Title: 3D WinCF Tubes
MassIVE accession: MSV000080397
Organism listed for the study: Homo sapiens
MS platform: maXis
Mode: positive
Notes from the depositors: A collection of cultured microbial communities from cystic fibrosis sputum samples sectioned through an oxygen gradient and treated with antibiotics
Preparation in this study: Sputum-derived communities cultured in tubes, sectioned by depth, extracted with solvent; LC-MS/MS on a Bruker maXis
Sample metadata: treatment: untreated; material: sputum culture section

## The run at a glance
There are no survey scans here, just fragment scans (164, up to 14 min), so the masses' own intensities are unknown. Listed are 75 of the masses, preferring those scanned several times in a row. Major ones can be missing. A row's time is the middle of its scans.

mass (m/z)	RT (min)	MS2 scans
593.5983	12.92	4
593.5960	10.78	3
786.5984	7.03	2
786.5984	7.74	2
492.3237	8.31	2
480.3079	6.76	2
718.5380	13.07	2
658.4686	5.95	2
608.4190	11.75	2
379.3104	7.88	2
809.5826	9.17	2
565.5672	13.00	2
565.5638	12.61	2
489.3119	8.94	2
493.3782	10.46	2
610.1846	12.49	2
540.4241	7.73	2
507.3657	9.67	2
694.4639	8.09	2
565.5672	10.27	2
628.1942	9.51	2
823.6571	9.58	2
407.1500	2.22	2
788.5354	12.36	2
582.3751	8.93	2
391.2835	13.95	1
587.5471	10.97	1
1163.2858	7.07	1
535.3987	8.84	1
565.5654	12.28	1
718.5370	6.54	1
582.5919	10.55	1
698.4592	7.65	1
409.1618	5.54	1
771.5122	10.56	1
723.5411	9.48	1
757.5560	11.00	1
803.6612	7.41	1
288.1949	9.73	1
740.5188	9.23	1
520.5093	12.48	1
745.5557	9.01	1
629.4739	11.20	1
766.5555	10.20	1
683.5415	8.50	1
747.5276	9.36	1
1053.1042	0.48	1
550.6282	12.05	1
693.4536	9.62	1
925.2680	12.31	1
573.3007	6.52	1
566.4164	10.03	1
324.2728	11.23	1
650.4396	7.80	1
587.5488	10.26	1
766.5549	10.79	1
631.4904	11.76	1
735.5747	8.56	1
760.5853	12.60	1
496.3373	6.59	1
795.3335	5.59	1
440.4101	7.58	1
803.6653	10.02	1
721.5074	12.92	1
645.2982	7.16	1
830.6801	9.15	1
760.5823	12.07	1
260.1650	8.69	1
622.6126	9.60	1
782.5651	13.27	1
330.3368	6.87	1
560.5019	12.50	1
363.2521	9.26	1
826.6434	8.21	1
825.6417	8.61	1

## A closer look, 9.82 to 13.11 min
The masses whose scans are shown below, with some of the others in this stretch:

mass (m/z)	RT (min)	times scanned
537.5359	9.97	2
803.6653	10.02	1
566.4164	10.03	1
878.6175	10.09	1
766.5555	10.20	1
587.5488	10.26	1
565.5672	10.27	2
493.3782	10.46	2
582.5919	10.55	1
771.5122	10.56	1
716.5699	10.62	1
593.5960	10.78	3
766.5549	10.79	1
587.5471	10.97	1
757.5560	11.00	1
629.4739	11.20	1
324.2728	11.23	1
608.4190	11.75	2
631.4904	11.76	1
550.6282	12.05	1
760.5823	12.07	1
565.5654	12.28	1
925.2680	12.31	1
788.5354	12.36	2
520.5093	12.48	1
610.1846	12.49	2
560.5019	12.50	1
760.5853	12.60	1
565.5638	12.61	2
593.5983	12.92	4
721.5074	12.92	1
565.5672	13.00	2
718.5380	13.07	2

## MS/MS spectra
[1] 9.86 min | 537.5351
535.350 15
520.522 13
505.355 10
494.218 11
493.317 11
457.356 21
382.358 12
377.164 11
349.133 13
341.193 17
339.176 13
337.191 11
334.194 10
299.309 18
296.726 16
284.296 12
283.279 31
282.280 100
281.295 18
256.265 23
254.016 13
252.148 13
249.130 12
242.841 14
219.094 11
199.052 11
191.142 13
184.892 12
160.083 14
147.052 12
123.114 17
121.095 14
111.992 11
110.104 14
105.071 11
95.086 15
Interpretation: Tentative composition C34H69N2O2+. The call may need more than this one scan. Much of the strong signal is not assigned to this ion.

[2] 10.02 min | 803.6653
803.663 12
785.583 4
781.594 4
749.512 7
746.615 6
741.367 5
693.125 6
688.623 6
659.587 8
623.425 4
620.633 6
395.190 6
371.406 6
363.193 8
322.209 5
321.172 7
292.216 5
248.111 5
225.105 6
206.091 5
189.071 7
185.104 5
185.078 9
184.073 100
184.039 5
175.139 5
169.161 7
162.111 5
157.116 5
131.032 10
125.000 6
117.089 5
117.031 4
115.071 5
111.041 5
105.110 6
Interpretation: Tentative composition C45H92N2O7P+.
Peaks:
- 803.663 C45H92N2O7P+ (precursor)
- 688.623 C44H82NO4+
- 620.633 C41H82NO2+
- 189.071 C15H9+
- 185.104 C5H18N2O3P+
- 184.073 C5H15NO4P+
- 184.039 C11H6NO2+
- 162.111 C7H16NO3+
- 125.000 C2H6O4P+
- 117.089 C6H13O2+

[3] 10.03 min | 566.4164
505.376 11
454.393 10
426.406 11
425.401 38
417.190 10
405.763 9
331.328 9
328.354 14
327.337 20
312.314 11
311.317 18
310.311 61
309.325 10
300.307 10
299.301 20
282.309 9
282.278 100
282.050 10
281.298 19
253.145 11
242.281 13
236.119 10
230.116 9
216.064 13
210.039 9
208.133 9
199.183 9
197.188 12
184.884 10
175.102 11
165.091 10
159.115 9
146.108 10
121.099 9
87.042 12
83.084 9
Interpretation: lysophosphatidylethanolamine; LPE 24:0; C29H60NO7P; [M+H]+.
Peaks:
- 425.401 C27H53O3+
- 328.354 C21H46NO+
- 310.311 C20H40NO+
- 282.278 C18H36NO+
- 242.281 C16H36N+
- 208.133 C12H18NO2+
- 197.188 C13H25O+
- 165.091 C10H13O2+
- 159.115 C12H15+
- 121.099 C9H13+
- 83.084 C6H11+

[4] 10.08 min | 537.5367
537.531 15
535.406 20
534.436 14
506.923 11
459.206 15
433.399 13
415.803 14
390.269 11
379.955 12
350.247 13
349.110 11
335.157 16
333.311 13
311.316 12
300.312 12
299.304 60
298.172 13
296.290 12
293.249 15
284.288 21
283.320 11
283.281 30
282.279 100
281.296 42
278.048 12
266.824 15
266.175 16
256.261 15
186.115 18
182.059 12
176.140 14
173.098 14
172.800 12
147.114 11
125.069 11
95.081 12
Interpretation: Tentative composition C34H69N2O2+. The call may need more than this one scan.

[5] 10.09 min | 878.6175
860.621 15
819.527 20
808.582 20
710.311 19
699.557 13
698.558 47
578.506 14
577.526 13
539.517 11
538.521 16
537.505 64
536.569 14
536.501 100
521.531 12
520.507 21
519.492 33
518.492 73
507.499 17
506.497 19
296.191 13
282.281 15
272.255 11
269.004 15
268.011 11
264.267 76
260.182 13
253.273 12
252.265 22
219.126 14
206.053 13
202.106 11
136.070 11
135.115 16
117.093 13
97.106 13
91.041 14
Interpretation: Tentatively the lipid Hex2Cer 34:1;O3 (C46H87NO14, [M+H]+). The call may need more than this one scan.
Peaks:
- 808.582 C42H82NO13+ (C4H6O lost)
- 699.557 C44H75O6+
- 698.558 C40H76NO8+
- 538.521 C34H68NO3+
- 536.501 C34H66NO3+
- 521.531 C35H69O2+
- 520.507 C34H66NO2+
- 518.492 C34H64NO2+
- 264.267 C18H34N+
- 202.106 C9H16NO4+
- 135.115 C10H15+

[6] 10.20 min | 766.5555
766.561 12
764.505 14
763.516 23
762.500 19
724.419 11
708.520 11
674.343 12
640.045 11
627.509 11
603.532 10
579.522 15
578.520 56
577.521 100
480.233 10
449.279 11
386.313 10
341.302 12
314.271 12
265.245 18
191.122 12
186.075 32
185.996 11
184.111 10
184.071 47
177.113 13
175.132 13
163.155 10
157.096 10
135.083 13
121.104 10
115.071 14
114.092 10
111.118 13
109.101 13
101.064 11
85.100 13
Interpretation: Tentative composition C40H81NO10P+. Class: Glycerophospholipids.
Peaks:
- 766.561 C40H81NO10P+ (precursor)
- 708.520 C37H75NO9P+ (C3H6O lost)
- 627.509 C37H72O5P+
- 603.532 C39H71O4+
- 578.520 C33H73NO4P+
- 577.521 C37H69O4+
- 341.302 C21H41O3+
- 314.271 C18H36NO3+
- 186.075 C8H12NO4+
- 185.996 C6H5NO4P+
- 184.111 C13H14N+
- 175.132 C9H19O3+
- 111.118 C8H15+
- 109.101 C8H13+
- 85.100 C6H13+

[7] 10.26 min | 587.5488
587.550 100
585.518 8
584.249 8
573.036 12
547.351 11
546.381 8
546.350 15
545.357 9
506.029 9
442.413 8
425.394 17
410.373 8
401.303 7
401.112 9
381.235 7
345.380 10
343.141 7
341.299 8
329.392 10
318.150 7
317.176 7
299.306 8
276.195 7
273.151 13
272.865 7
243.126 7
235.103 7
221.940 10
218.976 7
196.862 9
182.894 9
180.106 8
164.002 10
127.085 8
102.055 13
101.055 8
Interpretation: The ion is C36H72N2NaO2+. This ion alone may not settle the call.

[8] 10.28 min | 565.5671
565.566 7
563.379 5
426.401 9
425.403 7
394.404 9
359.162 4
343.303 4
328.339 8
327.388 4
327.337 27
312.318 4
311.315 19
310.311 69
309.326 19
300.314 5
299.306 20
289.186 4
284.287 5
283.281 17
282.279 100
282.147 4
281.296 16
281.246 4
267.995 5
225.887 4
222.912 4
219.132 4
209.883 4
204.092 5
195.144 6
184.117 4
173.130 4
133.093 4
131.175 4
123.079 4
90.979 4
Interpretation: Likely N-[2-(hexadecanoylamino)ethyl]octadecanamide, CCCCCCCCCCCCCCCCCC(=O)NCCNC(=O)CCCCCCCCCCCCCCC or a close isomer (C36H72N2O2, [M+H]+).
Peaks:
- 565.566 C36H73N2O2+ (precursor)
- 394.404 C26H52NO+
- 327.337 C20H43N2O+
- 310.311 C20H40NO+
- 309.326 C20H41N2+
- 299.306 C18H39N2O+
- 282.279 C18H36NO+
- 281.296 C18H37N2+

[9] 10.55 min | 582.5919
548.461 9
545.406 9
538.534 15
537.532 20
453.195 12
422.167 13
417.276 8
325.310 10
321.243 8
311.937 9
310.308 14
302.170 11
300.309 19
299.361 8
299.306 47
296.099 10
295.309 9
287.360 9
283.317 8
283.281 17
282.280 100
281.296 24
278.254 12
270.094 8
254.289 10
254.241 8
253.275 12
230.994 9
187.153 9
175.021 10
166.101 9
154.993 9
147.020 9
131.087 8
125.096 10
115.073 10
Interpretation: The ion is C36H76N3O2+. This ion alone may not settle the call.
Peaks:
- 537.532 C34H69N2O2+ (C2H7N lost)
- 325.310 C21H41O2+
- 310.308 C20H40NO+
- 299.306 C18H39N2O+
- 295.309 C19H39N2+
- 282.280 C18H36NO+
- 281.296 C18H37N2+
- 125.096 C8H13O+

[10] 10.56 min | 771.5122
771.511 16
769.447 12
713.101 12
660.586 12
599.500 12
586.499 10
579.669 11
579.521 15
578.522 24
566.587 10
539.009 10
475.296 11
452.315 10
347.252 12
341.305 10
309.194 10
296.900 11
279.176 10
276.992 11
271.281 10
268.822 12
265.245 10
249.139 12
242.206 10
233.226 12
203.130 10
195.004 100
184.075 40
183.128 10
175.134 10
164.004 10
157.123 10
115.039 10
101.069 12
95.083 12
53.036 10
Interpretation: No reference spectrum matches. Formula: undetermined. Low-mass fragments fit 115.039 C5H7O3+, 101.069 C4H9N2O+.

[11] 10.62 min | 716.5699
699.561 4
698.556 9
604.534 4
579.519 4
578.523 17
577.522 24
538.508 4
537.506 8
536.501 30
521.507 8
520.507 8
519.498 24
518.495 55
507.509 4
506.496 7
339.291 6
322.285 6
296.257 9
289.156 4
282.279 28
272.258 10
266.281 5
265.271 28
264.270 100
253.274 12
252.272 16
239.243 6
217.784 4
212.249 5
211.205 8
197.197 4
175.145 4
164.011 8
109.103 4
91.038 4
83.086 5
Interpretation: Likely formula C40H77NO9 ([M+H]+, ion C40H78NO9+). Class: Sphingolipids.
Peaks:
- 698.556 C40H76NO8+ (H2O lost)
- 577.522 C37H69O4+
- 536.501 C34H66NO3+
- 521.507 C38H65+
- 520.507 C34H66NO2+
- 518.495 C34H64NO2+
- 507.509 C34H67O2+
- 506.496 C33H64NO2+
- 296.257 C18H34NO2+
- 289.156 C21H21O+
- 282.279 C18H36NO+
- 272.258 C16H34NO2+
- 264.270 C18H34N+
- 211.205 C14H27O+
- 91.038 C3H7O3+
- 83.086 C6H11+

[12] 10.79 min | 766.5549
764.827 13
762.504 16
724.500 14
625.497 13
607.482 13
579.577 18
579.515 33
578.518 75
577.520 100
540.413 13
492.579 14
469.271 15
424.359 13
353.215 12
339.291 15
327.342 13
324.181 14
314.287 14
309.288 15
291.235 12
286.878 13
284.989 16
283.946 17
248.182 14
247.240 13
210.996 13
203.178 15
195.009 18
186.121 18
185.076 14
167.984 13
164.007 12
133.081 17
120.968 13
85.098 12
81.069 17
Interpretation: Tentative composition C40H81NO10P+.

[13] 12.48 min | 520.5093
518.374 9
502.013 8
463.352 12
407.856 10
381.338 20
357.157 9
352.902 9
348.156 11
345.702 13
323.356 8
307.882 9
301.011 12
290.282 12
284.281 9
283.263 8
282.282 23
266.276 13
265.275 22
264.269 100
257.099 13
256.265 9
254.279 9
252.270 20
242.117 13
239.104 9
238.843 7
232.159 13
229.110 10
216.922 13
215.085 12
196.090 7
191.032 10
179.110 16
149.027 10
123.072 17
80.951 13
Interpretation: Lipid: Cer 18:1;O2/16:0 (C34H67NO3, [M+H-H2O]+).
Peaks:
- 290.282 C20H36N+
- 283.263 C18H35O2+
- 264.269 C18H34N+
- 256.265 C16H34NO+
- 252.270 C17H34N+

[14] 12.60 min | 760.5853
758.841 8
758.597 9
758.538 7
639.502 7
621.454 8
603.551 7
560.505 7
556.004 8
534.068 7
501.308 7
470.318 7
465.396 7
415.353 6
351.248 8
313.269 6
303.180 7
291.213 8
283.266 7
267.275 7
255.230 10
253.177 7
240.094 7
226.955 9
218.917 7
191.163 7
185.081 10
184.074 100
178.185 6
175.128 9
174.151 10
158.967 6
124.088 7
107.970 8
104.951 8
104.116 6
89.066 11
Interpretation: [M+H]+ of PC 34:1, C42H82NO8P (rule-based lipid annotation).
Peaks:
- 465.396 C29H53O4+
- 415.353 C28H47O2+
- 291.213 C15H31O5+
- 255.230 C16H31O2+
- 253.177 C15H25O3+
- 191.163 C10H23O3+
- 185.081 C9H13O4+

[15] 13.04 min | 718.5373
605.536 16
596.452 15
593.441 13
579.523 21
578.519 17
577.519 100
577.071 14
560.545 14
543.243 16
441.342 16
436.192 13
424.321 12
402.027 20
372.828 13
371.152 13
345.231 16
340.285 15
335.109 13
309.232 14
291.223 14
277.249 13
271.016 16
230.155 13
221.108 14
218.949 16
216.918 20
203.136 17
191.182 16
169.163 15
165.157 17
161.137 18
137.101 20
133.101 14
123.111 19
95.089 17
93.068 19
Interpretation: [M+H]+ of PE 34:1, C39H76NO8P (rule-based lipid annotation).
Peaks:
- 577.519 C37H69O4+
- 340.285 C20H38NO3+
- 277.249 C19H33O+
- 230.155 C15H20NO+
- 133.101 C10H13+
- 93.068 C7H9+

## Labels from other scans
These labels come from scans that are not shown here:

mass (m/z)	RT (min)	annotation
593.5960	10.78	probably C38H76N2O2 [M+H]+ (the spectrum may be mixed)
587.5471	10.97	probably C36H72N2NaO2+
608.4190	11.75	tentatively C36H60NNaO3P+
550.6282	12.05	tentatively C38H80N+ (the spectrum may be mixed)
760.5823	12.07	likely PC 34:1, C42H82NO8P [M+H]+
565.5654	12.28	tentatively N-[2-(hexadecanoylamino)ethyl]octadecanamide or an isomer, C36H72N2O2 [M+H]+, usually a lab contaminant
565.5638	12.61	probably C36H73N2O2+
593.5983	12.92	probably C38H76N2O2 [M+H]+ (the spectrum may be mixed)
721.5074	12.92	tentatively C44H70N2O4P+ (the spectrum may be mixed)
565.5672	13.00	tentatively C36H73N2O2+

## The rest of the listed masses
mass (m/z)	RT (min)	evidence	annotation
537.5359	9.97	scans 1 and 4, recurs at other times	tentatively C34H69N2O2+ (the spectrum may be mixed) (perhaps background, or a peak's tail)
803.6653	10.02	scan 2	tentatively C45H92N2O7P+
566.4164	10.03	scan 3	LPE 24:0, C29H60NO7P [M+H]+
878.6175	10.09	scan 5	tentatively Hex2Cer 34:1;O3, C46H87NO14 [M+H]+
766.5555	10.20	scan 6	tentatively C40H81NO10P+
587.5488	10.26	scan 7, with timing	probably [M+Na]+ of the molecule that gives 565.5672 (likely N-[2-(hexadecanoylamino)ethyl]octadecanamide or an isomer), usually a lab contaminant
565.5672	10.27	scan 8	likely N-[2-(hexadecanoylamino)ethyl]octadecanamide or an isomer, C36H72N2O2 [M+H]+, usually a lab contaminant
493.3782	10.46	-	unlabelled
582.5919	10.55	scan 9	probably C36H76N3O2+
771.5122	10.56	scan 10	unlabelled
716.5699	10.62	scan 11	probably C40H77NO9 [M+H]+
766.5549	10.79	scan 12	tentatively C40H81NO10P+
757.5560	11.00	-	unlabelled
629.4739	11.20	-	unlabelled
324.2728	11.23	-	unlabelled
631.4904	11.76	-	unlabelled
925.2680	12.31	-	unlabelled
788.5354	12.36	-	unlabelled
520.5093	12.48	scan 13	Cer 18:1;O2/16:0, C34H67NO3 [M+H-H2O]+
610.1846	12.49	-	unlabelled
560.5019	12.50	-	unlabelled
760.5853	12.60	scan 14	PC 34:1, C42H82NO8P [M+H]+
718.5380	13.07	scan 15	PE 34:1, C39H76NO8P [M+H]+

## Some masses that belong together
- At 10.27 min, 2 masses probably come from one molecule, likely N-[2-(hexadecanoylamino)ethyl]octadecanamide or an isomer (C36H72N2O2), usually a lab contaminant: 565.5672 [M+H]+ and 587.5488 [M+Na]+.